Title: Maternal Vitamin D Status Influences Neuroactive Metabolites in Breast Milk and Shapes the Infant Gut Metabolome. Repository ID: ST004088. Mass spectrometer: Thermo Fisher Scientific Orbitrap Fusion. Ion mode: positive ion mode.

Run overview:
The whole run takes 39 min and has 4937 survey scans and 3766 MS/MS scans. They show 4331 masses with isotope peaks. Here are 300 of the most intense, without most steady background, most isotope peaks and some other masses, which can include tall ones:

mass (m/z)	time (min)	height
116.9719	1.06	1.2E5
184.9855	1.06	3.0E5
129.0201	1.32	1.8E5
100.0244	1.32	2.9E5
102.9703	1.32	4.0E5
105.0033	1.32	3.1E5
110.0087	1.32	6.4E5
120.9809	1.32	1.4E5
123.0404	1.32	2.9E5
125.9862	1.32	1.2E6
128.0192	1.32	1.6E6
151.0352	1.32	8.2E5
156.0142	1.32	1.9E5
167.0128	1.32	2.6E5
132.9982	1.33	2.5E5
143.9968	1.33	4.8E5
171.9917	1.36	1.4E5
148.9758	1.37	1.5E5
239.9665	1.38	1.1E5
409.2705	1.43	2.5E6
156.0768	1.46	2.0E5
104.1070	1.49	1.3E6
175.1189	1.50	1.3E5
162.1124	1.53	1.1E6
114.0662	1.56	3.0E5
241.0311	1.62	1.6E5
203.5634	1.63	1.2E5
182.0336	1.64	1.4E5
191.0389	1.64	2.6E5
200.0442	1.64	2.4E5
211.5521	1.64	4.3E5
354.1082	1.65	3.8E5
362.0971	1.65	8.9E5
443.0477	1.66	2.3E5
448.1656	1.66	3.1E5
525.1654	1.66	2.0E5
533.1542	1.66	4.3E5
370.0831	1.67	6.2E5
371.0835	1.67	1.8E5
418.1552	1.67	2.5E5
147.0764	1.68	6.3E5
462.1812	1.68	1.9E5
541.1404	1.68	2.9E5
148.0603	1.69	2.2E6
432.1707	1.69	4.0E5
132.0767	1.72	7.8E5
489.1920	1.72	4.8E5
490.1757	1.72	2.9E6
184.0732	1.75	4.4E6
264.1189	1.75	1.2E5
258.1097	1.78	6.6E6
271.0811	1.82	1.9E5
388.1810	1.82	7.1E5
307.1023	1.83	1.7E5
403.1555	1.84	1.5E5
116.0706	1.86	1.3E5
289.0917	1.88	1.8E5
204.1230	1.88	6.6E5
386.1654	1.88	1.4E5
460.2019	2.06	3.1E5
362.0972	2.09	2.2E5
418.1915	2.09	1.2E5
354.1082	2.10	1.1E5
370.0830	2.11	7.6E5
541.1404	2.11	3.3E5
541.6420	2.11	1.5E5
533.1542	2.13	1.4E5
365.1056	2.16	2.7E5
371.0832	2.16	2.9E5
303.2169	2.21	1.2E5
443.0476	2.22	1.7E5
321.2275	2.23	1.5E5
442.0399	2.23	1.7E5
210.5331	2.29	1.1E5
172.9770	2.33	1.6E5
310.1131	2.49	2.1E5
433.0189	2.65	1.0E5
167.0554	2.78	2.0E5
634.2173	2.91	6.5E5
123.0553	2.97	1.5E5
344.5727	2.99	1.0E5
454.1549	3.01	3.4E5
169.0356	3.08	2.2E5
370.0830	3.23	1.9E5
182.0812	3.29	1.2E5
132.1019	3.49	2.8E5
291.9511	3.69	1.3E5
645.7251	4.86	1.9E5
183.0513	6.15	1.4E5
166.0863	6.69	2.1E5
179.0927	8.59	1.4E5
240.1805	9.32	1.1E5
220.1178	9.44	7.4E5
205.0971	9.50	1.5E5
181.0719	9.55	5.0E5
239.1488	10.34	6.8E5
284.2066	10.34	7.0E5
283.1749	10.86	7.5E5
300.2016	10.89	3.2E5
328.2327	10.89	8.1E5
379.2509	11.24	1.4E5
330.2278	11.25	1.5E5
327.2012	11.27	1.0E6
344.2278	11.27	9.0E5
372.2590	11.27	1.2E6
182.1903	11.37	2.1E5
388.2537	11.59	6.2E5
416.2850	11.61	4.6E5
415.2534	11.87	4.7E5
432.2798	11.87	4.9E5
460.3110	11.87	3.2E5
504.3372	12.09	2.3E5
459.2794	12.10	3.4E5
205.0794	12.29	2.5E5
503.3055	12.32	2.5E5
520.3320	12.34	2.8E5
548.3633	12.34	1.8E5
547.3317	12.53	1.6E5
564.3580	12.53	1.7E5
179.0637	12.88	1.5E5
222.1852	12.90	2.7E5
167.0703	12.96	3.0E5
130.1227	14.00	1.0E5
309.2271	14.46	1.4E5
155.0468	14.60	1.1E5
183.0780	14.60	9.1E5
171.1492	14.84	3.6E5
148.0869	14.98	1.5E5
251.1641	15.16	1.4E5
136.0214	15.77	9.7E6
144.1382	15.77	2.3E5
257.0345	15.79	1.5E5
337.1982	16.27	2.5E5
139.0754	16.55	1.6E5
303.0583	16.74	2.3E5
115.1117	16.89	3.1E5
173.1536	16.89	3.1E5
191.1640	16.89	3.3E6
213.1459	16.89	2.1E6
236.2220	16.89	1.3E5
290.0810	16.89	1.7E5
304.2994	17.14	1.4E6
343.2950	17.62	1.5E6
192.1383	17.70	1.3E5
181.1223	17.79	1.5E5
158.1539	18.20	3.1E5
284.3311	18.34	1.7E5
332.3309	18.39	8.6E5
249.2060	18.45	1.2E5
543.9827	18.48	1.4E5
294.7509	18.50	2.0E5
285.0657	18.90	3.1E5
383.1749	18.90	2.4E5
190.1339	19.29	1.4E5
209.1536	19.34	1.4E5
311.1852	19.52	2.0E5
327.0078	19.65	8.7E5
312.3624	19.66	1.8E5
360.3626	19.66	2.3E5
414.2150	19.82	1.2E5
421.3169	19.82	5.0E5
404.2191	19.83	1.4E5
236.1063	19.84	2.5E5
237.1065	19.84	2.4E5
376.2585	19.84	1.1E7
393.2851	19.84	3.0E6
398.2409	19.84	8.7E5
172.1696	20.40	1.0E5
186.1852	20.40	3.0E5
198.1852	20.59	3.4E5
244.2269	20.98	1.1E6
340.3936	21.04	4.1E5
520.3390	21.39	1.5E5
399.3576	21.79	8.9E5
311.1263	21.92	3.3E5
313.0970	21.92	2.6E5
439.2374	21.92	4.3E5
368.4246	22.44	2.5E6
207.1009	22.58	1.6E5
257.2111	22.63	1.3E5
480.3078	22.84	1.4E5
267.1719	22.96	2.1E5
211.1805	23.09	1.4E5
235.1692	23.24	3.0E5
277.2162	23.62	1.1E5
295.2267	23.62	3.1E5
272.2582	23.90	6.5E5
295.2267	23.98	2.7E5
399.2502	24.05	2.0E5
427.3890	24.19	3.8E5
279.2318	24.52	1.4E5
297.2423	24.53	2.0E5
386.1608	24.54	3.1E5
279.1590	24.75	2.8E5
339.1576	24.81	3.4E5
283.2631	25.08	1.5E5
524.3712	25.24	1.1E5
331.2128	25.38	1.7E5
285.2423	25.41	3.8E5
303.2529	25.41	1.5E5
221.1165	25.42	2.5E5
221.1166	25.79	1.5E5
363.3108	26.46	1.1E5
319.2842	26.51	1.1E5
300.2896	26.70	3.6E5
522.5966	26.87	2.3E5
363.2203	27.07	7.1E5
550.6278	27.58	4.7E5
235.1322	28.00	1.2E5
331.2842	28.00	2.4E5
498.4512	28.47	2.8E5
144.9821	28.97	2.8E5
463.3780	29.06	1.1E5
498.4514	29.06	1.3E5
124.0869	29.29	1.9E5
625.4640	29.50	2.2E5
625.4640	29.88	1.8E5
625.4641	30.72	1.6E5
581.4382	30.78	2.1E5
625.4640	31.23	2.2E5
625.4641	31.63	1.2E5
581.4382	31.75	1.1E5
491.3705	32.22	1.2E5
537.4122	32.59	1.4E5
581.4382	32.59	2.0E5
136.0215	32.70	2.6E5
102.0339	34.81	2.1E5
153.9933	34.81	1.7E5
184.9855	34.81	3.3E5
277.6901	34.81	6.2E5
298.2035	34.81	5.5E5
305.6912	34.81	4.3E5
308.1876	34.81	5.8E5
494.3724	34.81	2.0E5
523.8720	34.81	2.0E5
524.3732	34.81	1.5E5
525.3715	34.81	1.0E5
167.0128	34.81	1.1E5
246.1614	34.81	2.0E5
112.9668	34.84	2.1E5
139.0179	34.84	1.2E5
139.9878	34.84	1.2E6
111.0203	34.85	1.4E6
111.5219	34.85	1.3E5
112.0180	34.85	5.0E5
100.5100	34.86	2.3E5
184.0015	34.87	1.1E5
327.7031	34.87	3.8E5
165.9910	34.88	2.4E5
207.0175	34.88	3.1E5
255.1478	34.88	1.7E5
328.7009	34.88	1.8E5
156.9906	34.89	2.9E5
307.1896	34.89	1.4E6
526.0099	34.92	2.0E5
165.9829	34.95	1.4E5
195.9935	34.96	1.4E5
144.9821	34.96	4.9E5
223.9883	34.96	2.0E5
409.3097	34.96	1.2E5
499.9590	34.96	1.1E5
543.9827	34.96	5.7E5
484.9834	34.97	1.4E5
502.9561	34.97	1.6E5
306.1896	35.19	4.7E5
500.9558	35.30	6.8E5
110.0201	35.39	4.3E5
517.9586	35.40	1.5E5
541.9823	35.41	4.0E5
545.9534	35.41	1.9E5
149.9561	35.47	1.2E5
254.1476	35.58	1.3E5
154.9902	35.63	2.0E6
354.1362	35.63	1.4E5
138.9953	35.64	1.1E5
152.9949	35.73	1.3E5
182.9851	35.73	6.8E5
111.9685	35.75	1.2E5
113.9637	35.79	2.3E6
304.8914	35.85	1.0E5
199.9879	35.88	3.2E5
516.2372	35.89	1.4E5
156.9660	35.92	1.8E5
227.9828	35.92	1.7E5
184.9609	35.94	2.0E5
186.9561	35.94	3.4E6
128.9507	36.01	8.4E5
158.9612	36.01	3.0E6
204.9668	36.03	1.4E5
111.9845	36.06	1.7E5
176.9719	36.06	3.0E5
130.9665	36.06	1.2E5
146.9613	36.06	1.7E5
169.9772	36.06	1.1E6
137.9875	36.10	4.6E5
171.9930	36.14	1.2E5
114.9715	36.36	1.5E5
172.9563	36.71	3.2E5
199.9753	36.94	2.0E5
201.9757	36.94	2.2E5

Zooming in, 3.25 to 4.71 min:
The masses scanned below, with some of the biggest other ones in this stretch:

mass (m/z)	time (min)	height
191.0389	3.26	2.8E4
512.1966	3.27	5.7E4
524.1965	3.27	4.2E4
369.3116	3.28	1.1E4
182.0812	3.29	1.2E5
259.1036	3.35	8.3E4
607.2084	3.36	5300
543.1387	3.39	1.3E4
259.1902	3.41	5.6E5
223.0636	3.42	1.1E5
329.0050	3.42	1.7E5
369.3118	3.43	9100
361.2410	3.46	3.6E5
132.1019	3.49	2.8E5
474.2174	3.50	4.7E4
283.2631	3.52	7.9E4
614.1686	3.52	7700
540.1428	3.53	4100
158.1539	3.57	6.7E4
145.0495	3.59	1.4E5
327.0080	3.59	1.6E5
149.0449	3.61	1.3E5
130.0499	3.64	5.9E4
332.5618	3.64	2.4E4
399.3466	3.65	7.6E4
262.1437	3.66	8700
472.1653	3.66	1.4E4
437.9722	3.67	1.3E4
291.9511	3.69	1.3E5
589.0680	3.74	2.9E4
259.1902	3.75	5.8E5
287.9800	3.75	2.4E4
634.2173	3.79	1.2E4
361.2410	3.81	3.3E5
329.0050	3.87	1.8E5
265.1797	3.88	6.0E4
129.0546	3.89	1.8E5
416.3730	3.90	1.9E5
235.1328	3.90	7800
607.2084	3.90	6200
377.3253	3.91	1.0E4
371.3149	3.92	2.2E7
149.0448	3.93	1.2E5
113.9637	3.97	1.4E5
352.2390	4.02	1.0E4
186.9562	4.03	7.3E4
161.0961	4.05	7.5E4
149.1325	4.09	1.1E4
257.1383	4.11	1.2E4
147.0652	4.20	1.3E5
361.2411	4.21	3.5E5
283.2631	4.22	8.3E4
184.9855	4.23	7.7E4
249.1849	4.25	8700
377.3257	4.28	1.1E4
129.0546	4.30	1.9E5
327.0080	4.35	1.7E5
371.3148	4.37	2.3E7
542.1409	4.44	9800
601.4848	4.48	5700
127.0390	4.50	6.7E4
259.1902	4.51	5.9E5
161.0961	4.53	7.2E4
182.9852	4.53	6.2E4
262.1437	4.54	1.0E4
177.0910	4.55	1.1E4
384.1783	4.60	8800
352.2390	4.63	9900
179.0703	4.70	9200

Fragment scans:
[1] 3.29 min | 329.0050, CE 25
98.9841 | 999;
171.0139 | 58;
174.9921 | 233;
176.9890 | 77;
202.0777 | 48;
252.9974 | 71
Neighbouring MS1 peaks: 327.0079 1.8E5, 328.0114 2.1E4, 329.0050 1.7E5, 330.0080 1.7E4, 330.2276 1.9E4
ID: Ion formula probably C9H19Cl3O4P+. The selected precursor is its M+2 isotope peak. (p = 0.77)

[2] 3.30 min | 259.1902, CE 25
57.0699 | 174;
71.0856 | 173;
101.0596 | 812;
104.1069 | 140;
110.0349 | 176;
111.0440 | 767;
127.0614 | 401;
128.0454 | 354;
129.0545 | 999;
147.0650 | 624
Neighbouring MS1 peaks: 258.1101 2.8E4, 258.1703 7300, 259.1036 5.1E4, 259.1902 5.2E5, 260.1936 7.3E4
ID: [M+H]+ of C14H26O4; probably Mono(2-ethylhexyl) adipate, CCCCC(CC)COC(=O)CCCCC(=O)O or a near isomer. (p = 0.80). Class: Fatty Acyls.
Annotated peaks: 147.0650: C6H11O4+ (C8H16 lost) | 129.0545: C6H9O3+ (C8H18O lost) | 111.0440: C6H7O2+ | 101.0596: C5H9O2+ (C9H18O2 lost) | 71.0856: C5H11+ (C9H16O4 lost) | 57.0699: C4H9+
Structure candidates for C14H26O4 [M+H]+, most likely first: 0.20 Mono(2-ethylhexyl) adipate, CCCCC(CC)COC(=O)CCCCC(=O)O | 0.04 Diisobutyl adipate, CC(C)COC(=O)CCCCC(=O)OCC(C)C | 0.76 something else

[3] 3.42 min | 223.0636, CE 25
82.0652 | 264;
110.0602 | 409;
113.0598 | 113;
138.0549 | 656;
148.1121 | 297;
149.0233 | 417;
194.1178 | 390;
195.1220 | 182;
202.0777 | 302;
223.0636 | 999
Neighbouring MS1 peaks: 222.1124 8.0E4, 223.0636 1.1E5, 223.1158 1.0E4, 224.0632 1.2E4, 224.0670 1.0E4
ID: Low-mass fragments fit 113.0598 C6H9O2+, 110.0602 C6H8NO+, 82.0652 C5H8N+.

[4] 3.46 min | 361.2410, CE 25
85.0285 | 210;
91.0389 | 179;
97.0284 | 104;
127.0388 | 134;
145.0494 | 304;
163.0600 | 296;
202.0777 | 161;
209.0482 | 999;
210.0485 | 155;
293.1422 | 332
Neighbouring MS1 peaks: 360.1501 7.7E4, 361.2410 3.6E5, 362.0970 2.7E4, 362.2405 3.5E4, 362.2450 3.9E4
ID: Low-mass fragments fit 127.0388 C6H7O3+, 97.0284 C5H5O2+, 91.0389 C3H7O3+, 85.0285 C4H5O2+.

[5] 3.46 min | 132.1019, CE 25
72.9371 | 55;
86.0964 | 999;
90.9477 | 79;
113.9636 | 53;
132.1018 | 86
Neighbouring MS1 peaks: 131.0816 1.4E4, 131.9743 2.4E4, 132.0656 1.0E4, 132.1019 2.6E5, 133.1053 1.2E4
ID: [M+H]+ of C6H13NO2; a weak lead is Isoleucine, CCC(C)C(N)C(=O)O or something close to it. (p = 0.61). Class: Carboxylic acids and derivatives.
Annotated peaks: 132.1018: C6H14NO2+ precursor | 86.0964: C5H12N+ (CH2O2 lost)

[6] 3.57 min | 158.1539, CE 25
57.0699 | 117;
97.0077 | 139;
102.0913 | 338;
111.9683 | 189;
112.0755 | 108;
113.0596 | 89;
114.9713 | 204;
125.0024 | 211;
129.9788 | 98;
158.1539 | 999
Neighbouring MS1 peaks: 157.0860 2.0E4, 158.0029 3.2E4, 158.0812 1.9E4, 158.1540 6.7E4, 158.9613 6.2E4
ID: Ion formula C9H20NO+; adduct and structure open.

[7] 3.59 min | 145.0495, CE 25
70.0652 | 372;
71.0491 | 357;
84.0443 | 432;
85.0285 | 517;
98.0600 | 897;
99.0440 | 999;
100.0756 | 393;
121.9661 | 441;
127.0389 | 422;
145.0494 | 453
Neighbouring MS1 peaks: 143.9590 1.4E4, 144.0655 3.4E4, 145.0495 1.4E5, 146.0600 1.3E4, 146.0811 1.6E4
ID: Mass differences fit H2O to 127.0389, CH2O2 to 99.0440, C2H4O2 to 85.0285, C2H2O3 to 71.0491. Low-mass fragments fit 127.0389 C6H7O3+, 99.0440 C5H7O2+, 85.0285 C4H5O2+, 84.0443 C4H6NO+, 71.0491 C4H7O+. Commonly read as 84.0443 (glutamate or glutamine fragment), though other structures fit.

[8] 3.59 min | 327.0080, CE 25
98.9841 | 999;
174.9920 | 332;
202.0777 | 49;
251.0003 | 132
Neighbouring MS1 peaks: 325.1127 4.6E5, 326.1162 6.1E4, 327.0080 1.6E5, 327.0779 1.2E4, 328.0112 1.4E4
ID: Ion formula probably C9H19Cl3O4P+. (p = 0.80).
Structure candidates for C9H18Cl3O4P [M+H]+, most likely first: 0.22 Tris(2-chloropropyl) phosphate, CC(Cl)COP(=O)(OCC(C)Cl)OCC(C)Cl | 0.17 Tris(1-chloro-2-propyl)phosphate, CC(CCl)OP(=O)(OC(C)CCl)OC(C)CCl | 0.06 bis(1-chloropropan-2-yl) 2-chloropropyl phosphate, CC(Cl)COP(=O)(OC(C)CCl)OC(C)CCl | 0.04 1-chloropropan-2-yl bis(2-chloropropyl) phosphate, CC(Cl)COP(=O)(OCC(C)Cl)OC(C)CCl | 0.04 Tris(3-chloropropyl) phosphate, O=P(OCCCCl)(OCCCCl)OCCCCl | 0.47 something else

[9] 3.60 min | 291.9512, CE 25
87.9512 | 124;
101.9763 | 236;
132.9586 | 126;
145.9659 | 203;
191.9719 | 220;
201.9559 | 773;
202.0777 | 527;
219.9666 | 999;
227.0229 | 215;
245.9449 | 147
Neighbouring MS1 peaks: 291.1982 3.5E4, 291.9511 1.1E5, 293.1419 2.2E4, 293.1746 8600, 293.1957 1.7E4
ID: Reads as inorganic or metal-containing ion. (p = 0.80)

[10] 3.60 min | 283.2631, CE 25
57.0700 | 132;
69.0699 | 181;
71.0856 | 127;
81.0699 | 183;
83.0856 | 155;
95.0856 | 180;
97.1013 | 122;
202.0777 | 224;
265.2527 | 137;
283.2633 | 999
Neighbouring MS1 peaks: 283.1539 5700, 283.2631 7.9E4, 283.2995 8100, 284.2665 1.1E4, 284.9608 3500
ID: C18H35O2+; most likely C18H34O2 as [M+H]+. No structure assigned. (p = 0.77).
Annotated peaks: 283.2633: C18H35O2+ precursor | 265.2527: C18H33O+ (H2O lost) | 97.1013: C7H13+ (C11H22O2 lost) | 95.0856: C7H11+ (C11H24O2 lost) | 83.0856: C6H11+ | 81.0699: C6H9+ | 71.0856: C5H11+ | 69.0699: C5H9+ | 57.0700: C4H9+

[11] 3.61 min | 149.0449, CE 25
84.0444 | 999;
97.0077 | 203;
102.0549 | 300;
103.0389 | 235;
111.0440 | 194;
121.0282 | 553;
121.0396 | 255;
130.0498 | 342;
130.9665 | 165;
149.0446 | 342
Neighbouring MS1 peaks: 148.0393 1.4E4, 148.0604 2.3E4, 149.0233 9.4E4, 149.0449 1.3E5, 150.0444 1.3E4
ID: Low-mass fragments fit 111.0440 C6H7O2+, 103.0389 C4H7O3+, 84.0444 C4H6NO+. Commonly read as 84.0444 (glutamate or glutamine fragment), though other structures fit. The spectrum may be mixed.

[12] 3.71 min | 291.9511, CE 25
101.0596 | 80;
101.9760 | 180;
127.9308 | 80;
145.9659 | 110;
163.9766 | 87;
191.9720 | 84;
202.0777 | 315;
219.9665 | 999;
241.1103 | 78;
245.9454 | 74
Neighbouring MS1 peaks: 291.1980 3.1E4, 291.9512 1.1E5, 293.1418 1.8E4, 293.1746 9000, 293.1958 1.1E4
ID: Reads as inorganic or metal-containing ion. (p = 0.80)

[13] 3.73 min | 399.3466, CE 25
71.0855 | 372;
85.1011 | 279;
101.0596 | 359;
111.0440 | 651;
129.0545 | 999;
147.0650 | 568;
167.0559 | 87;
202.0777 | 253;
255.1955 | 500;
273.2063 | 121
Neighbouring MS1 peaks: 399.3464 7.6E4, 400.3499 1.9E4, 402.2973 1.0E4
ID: C24H47O4+; most likely C24H46O4 as [M+H]+. No structure assigned. (p = 0.99). Class: Fatty Acyls.
Annotated peaks: 273.2063: C15H29O4+ (C9H18 lost) | 255.1955: C15H27O3+ (C9H20O lost) | 147.0650: C6H11O4+ | 129.0545: C6H9O3+ | 111.0440: C6H7O2+ | 101.0596: C5H9O2+ | 85.1011: C6H13+ | 71.0855: C5H11+
Structure candidates for C24H46O4 [M+H]+, most likely first: 0.21 bis(7-methyloctyl) hexanedioate, CC(C)CCCCCCOC(=O)CCCCC(=O)OCCCCCCC(C)C | 0.05 bis(3,5,5-trimethylhexyl) hexanedioate, CC(CCOC(=O)CCCCC(=O)OCCC(C)CC(C)(C)C)CC(C)(C)C | 0.74 something else

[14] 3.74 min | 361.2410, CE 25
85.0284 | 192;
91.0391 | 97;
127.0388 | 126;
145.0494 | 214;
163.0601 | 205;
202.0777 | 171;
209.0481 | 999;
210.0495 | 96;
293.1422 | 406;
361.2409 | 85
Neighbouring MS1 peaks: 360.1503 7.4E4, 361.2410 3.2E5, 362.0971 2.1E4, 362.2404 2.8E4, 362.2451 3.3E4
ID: Low-mass fragments fit 127.0388 C6H7O3+, 91.0391 C3H7O3+, 85.0284 C4H5O2+.

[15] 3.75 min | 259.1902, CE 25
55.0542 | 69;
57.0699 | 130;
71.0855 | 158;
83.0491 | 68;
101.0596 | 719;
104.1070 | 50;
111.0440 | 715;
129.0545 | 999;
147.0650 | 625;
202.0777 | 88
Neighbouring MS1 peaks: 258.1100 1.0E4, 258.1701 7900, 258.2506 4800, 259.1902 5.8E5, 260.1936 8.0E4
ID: [M+H]+ of C14H26O4; probably Mono(2-ethylhexyl) adipate, CCCCC(CC)COC(=O)CCCCC(=O)O or a near isomer. (p = 0.83). Class: Fatty Acyls.
Annotated peaks: 147.0650: C6H11O4+ (C8H16 lost) | 129.0545: C6H9O3+ (C8H18O lost) | 111.0440: C6H7O2+ | 101.0596: C5H9O2+ (C9H18O2 lost) | 83.0491: C5H7O+ (C9H20O3 lost) | 71.0855: C5H11+ (C9H16O4 lost) | 57.0699: C4H9+ | 55.0542: C4H7+
Structure candidates for C14H26O4 [M+H]+, most likely first: 0.20 Mono(2-ethylhexyl) adipate, CCCCC(CC)COC(=O)CCCCC(=O)O | 0.04 Diisobutyl adipate, CC(C)COC(=O)CCCCC(=O)OCC(C)C | 0.76 something else

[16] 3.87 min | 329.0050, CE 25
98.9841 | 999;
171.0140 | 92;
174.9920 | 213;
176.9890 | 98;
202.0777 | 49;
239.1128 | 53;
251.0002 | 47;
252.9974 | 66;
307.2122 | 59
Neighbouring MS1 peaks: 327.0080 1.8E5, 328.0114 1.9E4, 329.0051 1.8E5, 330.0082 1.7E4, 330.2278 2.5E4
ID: Ion formula probably C9H19Cl3O4P+. The selected precursor is its M+2 isotope peak. (p = 0.77)

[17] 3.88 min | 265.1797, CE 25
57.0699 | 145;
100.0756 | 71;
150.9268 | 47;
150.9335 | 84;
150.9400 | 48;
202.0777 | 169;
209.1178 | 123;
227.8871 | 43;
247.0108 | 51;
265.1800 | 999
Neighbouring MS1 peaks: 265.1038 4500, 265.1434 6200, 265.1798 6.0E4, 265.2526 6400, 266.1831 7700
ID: Mass differences fit C4H8 to 209.1178. Low-mass fragments fit 100.0756 C5H10NO+, 57.0699 C4H9+.

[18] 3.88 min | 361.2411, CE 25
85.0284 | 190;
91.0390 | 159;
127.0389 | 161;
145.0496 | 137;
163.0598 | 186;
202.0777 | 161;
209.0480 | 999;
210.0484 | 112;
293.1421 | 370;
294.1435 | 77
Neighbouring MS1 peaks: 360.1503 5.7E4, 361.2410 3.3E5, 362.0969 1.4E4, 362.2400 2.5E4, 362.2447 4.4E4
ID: Low-mass fragments fit 145.0496 C6H9O4+, 127.0389 C6H7O3+, 91.0390 C3H7O3+, 85.0284 C4H5O2+.

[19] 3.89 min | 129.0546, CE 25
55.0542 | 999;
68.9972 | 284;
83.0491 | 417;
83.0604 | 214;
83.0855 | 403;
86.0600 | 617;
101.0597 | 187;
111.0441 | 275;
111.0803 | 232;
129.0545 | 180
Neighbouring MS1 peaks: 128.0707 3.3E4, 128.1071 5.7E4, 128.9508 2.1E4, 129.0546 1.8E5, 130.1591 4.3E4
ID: C6H9O3+; most likely C6H8O3 as [M+H]+. No structure assigned. (p = 0.83).
Annotated peaks: 129.0545: C6H9O3+ precursor | 111.0441: C6H7O2+ (H2O lost) | 101.0597: C5H9O2+ (CO lost) | 83.0491: C5H7O+ (CH2O2 lost) | 68.9972: C3HO2+ (C3H8O lost) | 55.0542: C4H7+ (C2H2O3 lost)
Structure candidates, most likely first: 0.23 Sotolon, CC1=C(O)C(=O)OC1C as [M+H]+ | 0.12 adipic acid, O=C(O)CCCCC(=O)O as [M+H-H2O]+ | 0.06 Oxepane-2,7-dione, O=C1CCCCC(=O)O1 as [M+H]+ | 0.59 something else

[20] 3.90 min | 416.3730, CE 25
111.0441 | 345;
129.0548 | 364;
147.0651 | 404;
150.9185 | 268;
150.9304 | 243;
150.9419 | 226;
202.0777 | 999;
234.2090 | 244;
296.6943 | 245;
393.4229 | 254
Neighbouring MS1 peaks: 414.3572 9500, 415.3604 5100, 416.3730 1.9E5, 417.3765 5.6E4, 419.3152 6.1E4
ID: Ion formula C24H50NO4+; adduct and structure open. This scan alone may not settle the call.

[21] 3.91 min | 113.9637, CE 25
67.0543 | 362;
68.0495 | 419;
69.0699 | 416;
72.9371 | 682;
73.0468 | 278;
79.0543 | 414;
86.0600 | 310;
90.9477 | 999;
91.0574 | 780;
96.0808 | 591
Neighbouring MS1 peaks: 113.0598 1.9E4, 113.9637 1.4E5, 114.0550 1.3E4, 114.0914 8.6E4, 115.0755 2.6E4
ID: Not annotated.

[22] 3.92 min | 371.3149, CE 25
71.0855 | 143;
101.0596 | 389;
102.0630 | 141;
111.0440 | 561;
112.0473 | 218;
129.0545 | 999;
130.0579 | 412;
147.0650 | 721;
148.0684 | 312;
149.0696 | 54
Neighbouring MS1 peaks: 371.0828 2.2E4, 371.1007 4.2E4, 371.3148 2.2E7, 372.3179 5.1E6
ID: Tentatively Di(2-ethylhexyl) adipate, CCCCC(CC)COC(=O)CCCCC(=O)OCC(CC)CCCC (C22H42O4, [M+H]+). (p = 0.69). Class: Fatty Acyls.
Annotated peaks: 147.0650: C6H11O4+ | 129.0545: C6H9O3+ | 111.0440: C6H7O2+ | 101.0596: C5H9O2+ | 71.0855: C5H11+
Structure candidates for C22H42O4 [M+H]+, most likely first: 0.69 Di(2-ethylhexyl) adipate, CCCCC(CC)COC(=O)CCCCC(=O)OCC(CC)CCCC | 0.31 something else

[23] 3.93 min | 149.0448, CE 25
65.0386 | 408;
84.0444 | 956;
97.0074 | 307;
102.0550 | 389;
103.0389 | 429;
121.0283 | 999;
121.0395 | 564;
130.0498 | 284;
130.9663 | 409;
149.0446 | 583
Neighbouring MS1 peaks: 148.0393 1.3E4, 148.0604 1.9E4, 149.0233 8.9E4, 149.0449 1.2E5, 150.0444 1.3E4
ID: Ion formula probably C5H9O5+. This spectrum alone may not be enough to confirm it. The spectrum may be mixed.

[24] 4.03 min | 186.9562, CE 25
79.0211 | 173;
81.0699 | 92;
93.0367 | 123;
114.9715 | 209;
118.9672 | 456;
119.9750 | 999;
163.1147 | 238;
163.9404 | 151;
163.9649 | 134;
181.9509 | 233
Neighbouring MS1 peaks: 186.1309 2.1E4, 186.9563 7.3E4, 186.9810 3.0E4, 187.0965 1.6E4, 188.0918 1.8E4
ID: Reads as inorganic or metal-containing ion. (p = 0.80)

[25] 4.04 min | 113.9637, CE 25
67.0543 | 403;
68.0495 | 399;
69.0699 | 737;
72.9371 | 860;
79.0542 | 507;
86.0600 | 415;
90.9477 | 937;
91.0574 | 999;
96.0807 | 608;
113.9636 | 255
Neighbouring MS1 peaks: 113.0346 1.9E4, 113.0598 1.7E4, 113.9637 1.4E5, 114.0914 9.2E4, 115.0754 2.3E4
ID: Unknown.

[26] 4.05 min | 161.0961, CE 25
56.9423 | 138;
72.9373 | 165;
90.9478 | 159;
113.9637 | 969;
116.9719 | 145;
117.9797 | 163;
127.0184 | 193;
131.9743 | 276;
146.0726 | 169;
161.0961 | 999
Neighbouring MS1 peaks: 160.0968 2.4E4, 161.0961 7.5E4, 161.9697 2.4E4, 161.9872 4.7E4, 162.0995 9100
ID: Ion formula probably C11H13O+. This spectrum alone may not be enough to confirm it. Much of the strong signal is not assigned to this ion.

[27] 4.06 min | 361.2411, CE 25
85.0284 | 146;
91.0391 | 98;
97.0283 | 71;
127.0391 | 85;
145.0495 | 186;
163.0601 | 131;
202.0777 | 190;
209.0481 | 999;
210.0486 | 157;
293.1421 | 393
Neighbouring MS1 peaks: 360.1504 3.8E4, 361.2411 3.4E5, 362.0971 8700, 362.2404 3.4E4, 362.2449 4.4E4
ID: Low-mass fragments fit 145.0495 C6H9O4+, 127.0391 C6H7O3+, 97.0283 C5H5O2+, 91.0391 C3H7O3+, 85.0284 C4H5O2+.

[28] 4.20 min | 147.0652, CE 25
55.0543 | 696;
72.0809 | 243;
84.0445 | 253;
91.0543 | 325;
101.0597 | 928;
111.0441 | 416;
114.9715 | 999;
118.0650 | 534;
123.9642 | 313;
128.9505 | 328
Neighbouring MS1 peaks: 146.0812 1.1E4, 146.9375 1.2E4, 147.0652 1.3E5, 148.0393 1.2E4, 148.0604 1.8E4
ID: Ion formula C6H11O4+; adduct and structure open. Much of the strong signal is not assigned to this ion.

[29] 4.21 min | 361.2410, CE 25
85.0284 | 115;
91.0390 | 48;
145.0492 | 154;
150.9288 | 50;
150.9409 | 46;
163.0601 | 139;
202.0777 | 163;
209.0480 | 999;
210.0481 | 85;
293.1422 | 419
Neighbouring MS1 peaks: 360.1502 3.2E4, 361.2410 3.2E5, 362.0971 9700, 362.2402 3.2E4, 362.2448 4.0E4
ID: Low-mass fragments fit 85.0284 C4H5O2+.

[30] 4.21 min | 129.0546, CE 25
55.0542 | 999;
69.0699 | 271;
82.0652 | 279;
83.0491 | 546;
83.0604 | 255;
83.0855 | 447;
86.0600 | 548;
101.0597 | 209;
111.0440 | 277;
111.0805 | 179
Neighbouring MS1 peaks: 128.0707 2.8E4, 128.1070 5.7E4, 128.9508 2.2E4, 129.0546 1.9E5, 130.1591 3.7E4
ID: C6H9O3+; most likely C6H8O3 as [M+H]+. No structure assigned. (p = 0.83).
Annotated peaks: 111.0440: C6H7O2+ (H2O lost) | 101.0597: C5H9O2+ (CO lost) | 83.0491: C5H7O+ (CH2O2 lost) | 55.0542: C4H7+ (C2H2O3 lost)
Structure candidates, most likely first: 0.23 Sotolon, CC1=C(O)C(=O)OC1C as [M+H]+ | 0.12 adipic acid, O=C(O)CCCCC(=O)O as [M+H-H2O]+ | 0.06 Oxepane-2,7-dione, O=C1CCCCC(=O)O1 as [M+H]+ | 0.59 something else

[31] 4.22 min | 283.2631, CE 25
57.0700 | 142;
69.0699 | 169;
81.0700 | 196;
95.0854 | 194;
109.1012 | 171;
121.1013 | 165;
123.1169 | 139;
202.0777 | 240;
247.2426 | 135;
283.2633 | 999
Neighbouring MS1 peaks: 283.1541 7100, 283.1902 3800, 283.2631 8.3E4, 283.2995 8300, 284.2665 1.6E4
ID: C18H35O2+; most likely C18H34O2 as [M+H]+. No structure assigned. (p = 0.76).
Annotated peaks: 283.2633: C18H35O2+ precursor | 247.2426: C18H31+ (2 H2O lost) | 123.1169: C9H15+ (C9H20O2 lost) | 121.1013: C9H13+ | 109.1012: C8H13+ (C10H22O2 lost) | 95.0854: C7H11+ (C11H24O2 lost) | 81.0700: C6H9+ | 69.0699: C5H9+ | 57.0700: C4H9+

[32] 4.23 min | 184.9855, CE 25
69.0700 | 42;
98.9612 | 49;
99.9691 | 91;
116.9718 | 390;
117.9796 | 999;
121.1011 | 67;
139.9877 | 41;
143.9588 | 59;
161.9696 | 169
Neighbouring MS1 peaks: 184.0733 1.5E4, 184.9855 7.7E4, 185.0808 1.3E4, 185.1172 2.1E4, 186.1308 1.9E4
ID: Reads as inorganic or metal-containing ion. (p = 0.80)

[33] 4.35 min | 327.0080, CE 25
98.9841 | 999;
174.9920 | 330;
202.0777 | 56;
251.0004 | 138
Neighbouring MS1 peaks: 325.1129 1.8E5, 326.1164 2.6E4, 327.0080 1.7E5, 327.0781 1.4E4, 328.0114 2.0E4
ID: Ion formula probably C9H19Cl3O4P+. (p = 0.80).
Structure candidates for C9H18Cl3O4P [M+H]+, most likely first: 0.22 Tris(2-chloropropyl) phosphate, CC(Cl)COP(=O)(OCC(C)Cl)OCC(C)Cl | 0.17 Tris(1-chloro-2-propyl)phosphate, CC(CCl)OP(=O)(OC(C)CCl)OC(C)CCl | 0.06 bis(1-chloropropan-2-yl) 2-chloropropyl phosphate, CC(Cl)COP(=O)(OC(C)CCl)OC(C)CCl | 0.04 1-chloropropan-2-yl bis(2-chloropropyl) phosphate, CC(Cl)COP(=O)(OCC(C)Cl)OC(C)CCl | 0.04 Tris(3-chloropropyl) phosphate, O=P(OCCCCl)(OCCCCl)OCCCCl | 0.47 something else

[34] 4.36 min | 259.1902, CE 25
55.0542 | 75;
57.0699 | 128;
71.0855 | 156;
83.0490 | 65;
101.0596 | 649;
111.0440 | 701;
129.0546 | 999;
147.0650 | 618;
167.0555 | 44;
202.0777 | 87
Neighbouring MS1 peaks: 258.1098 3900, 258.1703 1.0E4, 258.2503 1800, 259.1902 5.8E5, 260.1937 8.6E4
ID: [M+H]+ of C14H26O4; probably Mono(2-ethylhexyl) adipate, CCCCC(CC)COC(=O)CCCCC(=O)O or a near isomer. (p = 0.82). Class: Fatty Acyls.
Annotated peaks: 147.0650: C6H11O4+ (C8H16 lost) | 129.0546: C6H9O3+ (C8H18O lost) | 111.0440: C6H7O2+ | 101.0596: C5H9O2+ (C9H18O2 lost) | 83.0490: C5H7O+ (C9H20O3 lost) | 71.0855: C5H11+ (C9H16O4 lost) | 57.0699: C4H9+ | 55.0542: C4H7+
Structure candidates for C14H26O4 [M+H]+, most likely first: 0.20 Mono(2-ethylhexyl) adipate, CCCCC(CC)COC(=O)CCCCC(=O)O | 0.04 Diisobutyl adipate, CC(C)COC(=O)CCCCC(=O)OCC(C)C | 0.76 something else

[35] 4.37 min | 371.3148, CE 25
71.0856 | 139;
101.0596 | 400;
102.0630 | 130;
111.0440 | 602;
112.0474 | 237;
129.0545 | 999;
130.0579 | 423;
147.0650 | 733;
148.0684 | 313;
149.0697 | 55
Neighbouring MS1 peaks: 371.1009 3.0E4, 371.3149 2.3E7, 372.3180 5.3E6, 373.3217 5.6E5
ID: Tentatively Di(2-ethylhexyl) adipate, CCCCC(CC)COC(=O)CCCCC(=O)OCC(CC)CCCC (C22H42O4, [M+H]+). (p = 0.69). Class: Fatty Acyls.
Annotated peaks: 147.0650: C6H11O4+ | 129.0545: C6H9O3+ | 111.0440: C6H7O2+ | 101.0596: C5H9O2+ | 71.0856: C5H11+
Structure candidates for C22H42O4 [M+H]+, most likely first: 0.69 Di(2-ethylhexyl) adipate, CCCCC(CC)COC(=O)CCCCC(=O)OCC(CC)CCCC | 0.31 something else

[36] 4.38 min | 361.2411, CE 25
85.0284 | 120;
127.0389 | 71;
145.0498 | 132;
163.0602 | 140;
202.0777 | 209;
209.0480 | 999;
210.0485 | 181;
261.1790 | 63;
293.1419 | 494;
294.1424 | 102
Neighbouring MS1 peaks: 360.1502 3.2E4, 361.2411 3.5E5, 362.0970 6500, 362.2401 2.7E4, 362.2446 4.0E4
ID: Low-mass fragments fit 127.0389 C6H7O3+, 85.0284 C4H5O2+.

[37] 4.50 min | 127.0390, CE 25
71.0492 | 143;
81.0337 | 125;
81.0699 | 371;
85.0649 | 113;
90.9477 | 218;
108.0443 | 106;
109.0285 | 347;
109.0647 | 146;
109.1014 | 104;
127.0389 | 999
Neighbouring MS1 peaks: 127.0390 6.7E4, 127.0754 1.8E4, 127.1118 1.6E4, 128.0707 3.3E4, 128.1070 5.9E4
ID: Ion formula C6H7O3+; adduct and structure open.

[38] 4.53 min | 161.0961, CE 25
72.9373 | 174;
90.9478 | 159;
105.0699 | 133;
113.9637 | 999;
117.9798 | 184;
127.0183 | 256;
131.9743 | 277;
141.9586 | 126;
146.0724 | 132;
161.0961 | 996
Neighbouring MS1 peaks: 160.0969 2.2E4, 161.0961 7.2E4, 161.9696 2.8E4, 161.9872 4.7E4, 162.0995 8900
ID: Ion formula probably C11H13O+. This spectrum alone may not be enough to confirm it. Much of the strong signal is not assigned to this ion.

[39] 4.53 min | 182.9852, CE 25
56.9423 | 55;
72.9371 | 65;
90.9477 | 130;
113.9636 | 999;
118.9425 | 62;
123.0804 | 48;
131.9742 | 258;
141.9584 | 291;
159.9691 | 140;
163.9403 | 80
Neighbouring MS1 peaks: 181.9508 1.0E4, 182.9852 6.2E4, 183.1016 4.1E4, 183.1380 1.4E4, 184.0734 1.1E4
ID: Reads as inorganic or metal-containing ion. (p = 0.80) The spectrum may be mixed.

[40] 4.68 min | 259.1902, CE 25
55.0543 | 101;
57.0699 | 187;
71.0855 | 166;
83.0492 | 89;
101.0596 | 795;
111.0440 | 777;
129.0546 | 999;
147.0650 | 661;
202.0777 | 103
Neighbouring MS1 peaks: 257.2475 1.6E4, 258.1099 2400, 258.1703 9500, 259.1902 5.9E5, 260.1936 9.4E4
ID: [M+H]+ of C14H26O4; probably Mono(2-ethylhexyl) adipate, CCCCC(CC)COC(=O)CCCCC(=O)O or a near isomer. (p = 0.82). Class: Fatty Acyls.
Annotated peaks: 147.0650: C6H11O4+ (C8H16 lost) | 129.0546: C6H9O3+ (C8H18O lost) | 111.0440: C6H7O2+ | 101.0596: C5H9O2+ (C9H18O2 lost) | 83.0492: C5H7O+ (C9H20O3 lost) | 71.0855: C5H11+ (C9H16O4 lost) | 57.0699: C4H9+ | 55.0543: C4H7+
Structure candidates for C14H26O4 [M+H]+, most likely first: 0.20 Mono(2-ethylhexyl) adipate, CCCCC(CC)COC(=O)CCCCC(=O)O | 0.04 Diisobutyl adipate, CC(C)COC(=O)CCCCC(=O)OCC(C)C | 0.76 something else

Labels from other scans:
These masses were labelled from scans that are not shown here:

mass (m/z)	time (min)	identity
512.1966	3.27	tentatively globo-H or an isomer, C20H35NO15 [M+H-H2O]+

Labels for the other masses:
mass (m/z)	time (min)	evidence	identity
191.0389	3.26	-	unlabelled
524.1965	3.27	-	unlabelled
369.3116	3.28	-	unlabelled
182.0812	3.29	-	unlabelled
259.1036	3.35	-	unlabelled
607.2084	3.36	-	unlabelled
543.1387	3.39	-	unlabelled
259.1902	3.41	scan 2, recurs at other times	likely Mono(2-ethylhexyl) adipate or an isomer, C14H26O4 [M+H]+, usually a lab contaminant (perhaps background, or a peak's tail)
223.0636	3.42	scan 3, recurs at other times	unlabelled (perhaps background, or a peak's tail)
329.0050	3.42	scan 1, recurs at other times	perhaps an isotope peak of C9H19Cl3O4P+ (perhaps background, or a peak's tail)
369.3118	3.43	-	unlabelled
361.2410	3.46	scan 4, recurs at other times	unlabelled (perhaps background, or a peak's tail)
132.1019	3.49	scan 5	tentatively Isoleucine or an isomer, C6H13NO2 [M+H]+
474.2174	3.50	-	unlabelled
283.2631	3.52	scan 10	probably C18H34O2 [M+H]+
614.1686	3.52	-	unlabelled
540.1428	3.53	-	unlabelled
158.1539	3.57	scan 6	probably C9H20NO+
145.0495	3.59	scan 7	unlabelled
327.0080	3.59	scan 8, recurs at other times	tentatively C9H19Cl3O4P+ (perhaps background, or a peak's tail)
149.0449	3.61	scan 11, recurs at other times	unlabelled (perhaps background, or a peak's tail)
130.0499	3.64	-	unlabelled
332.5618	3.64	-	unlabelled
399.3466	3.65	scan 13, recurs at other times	probably C24H46O4 [M+H]+ (perhaps background, or a peak's tail)
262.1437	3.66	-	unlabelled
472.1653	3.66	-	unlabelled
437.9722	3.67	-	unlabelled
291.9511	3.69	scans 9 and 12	probably an inorganic or metal-containing ion
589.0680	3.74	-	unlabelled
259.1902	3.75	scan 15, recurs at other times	likely Mono(2-ethylhexyl) adipate or an isomer, C14H26O4 [M+H]+, usually a lab contaminant (perhaps background, or a peak's tail)
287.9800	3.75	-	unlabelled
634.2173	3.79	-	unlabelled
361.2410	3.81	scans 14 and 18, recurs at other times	unlabelled (perhaps background, or a peak's tail)
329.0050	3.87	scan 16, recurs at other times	perhaps an isotope peak of C9H19Cl3O4P+ (perhaps background, or a peak's tail)
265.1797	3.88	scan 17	unlabelled
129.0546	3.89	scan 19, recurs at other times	probably C6H8O3 [M+H]+ (perhaps background, or a peak's tail)
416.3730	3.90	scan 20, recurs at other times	probably C24H50NO4+ (perhaps background, or a peak's tail)
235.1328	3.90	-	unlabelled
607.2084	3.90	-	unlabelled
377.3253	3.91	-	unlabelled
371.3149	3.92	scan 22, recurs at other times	tentatively Di(2-ethylhexyl) adipate, C22H42O4 [M+H]+, usually a lab contaminant (perhaps background, or a peak's tail)
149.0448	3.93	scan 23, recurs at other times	tentatively C5H9O5+ (the spectrum may be mixed) (perhaps background, or a peak's tail)
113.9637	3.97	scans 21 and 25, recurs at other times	unlabelled (perhaps background, or a peak's tail)
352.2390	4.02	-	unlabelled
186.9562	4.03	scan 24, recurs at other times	probably an inorganic or metal-containing ion (perhaps background, or a peak's tail)
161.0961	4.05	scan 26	tentatively C11H13O+ (the spectrum may be mixed)
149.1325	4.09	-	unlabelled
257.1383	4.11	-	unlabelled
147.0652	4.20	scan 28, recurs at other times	probably C6H11O4+ (the spectrum may be mixed) (perhaps background, or a peak's tail)
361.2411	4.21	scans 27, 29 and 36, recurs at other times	unlabelled (perhaps background, or a peak's tail)
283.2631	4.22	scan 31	probably C18H34O2 [M+H]+
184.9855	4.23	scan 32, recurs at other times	probably an inorganic or metal-containing ion (perhaps background, or a peak's tail)
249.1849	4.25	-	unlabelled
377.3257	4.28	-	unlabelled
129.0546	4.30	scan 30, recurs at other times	probably C6H8O3 [M+H]+ (perhaps background, or a peak's tail)
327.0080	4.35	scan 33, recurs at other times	tentatively C9H19Cl3O4P+ (perhaps background, or a peak's tail)
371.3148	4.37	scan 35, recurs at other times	tentatively Di(2-ethylhexyl) adipate, C22H42O4 [M+H]+, usually a lab contaminant (perhaps background, or a peak's tail)
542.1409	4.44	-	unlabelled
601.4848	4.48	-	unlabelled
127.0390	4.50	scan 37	probably C6H7O3+
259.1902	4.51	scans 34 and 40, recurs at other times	likely Mono(2-ethylhexyl) adipate or an isomer, C14H26O4 [M+H]+, usually a lab contaminant (perhaps background, or a peak's tail)
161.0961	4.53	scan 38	tentatively C11H13O+ (the spectrum may be mixed)
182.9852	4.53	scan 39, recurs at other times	probably an inorganic or metal-containing ion (perhaps background, or a peak's tail)
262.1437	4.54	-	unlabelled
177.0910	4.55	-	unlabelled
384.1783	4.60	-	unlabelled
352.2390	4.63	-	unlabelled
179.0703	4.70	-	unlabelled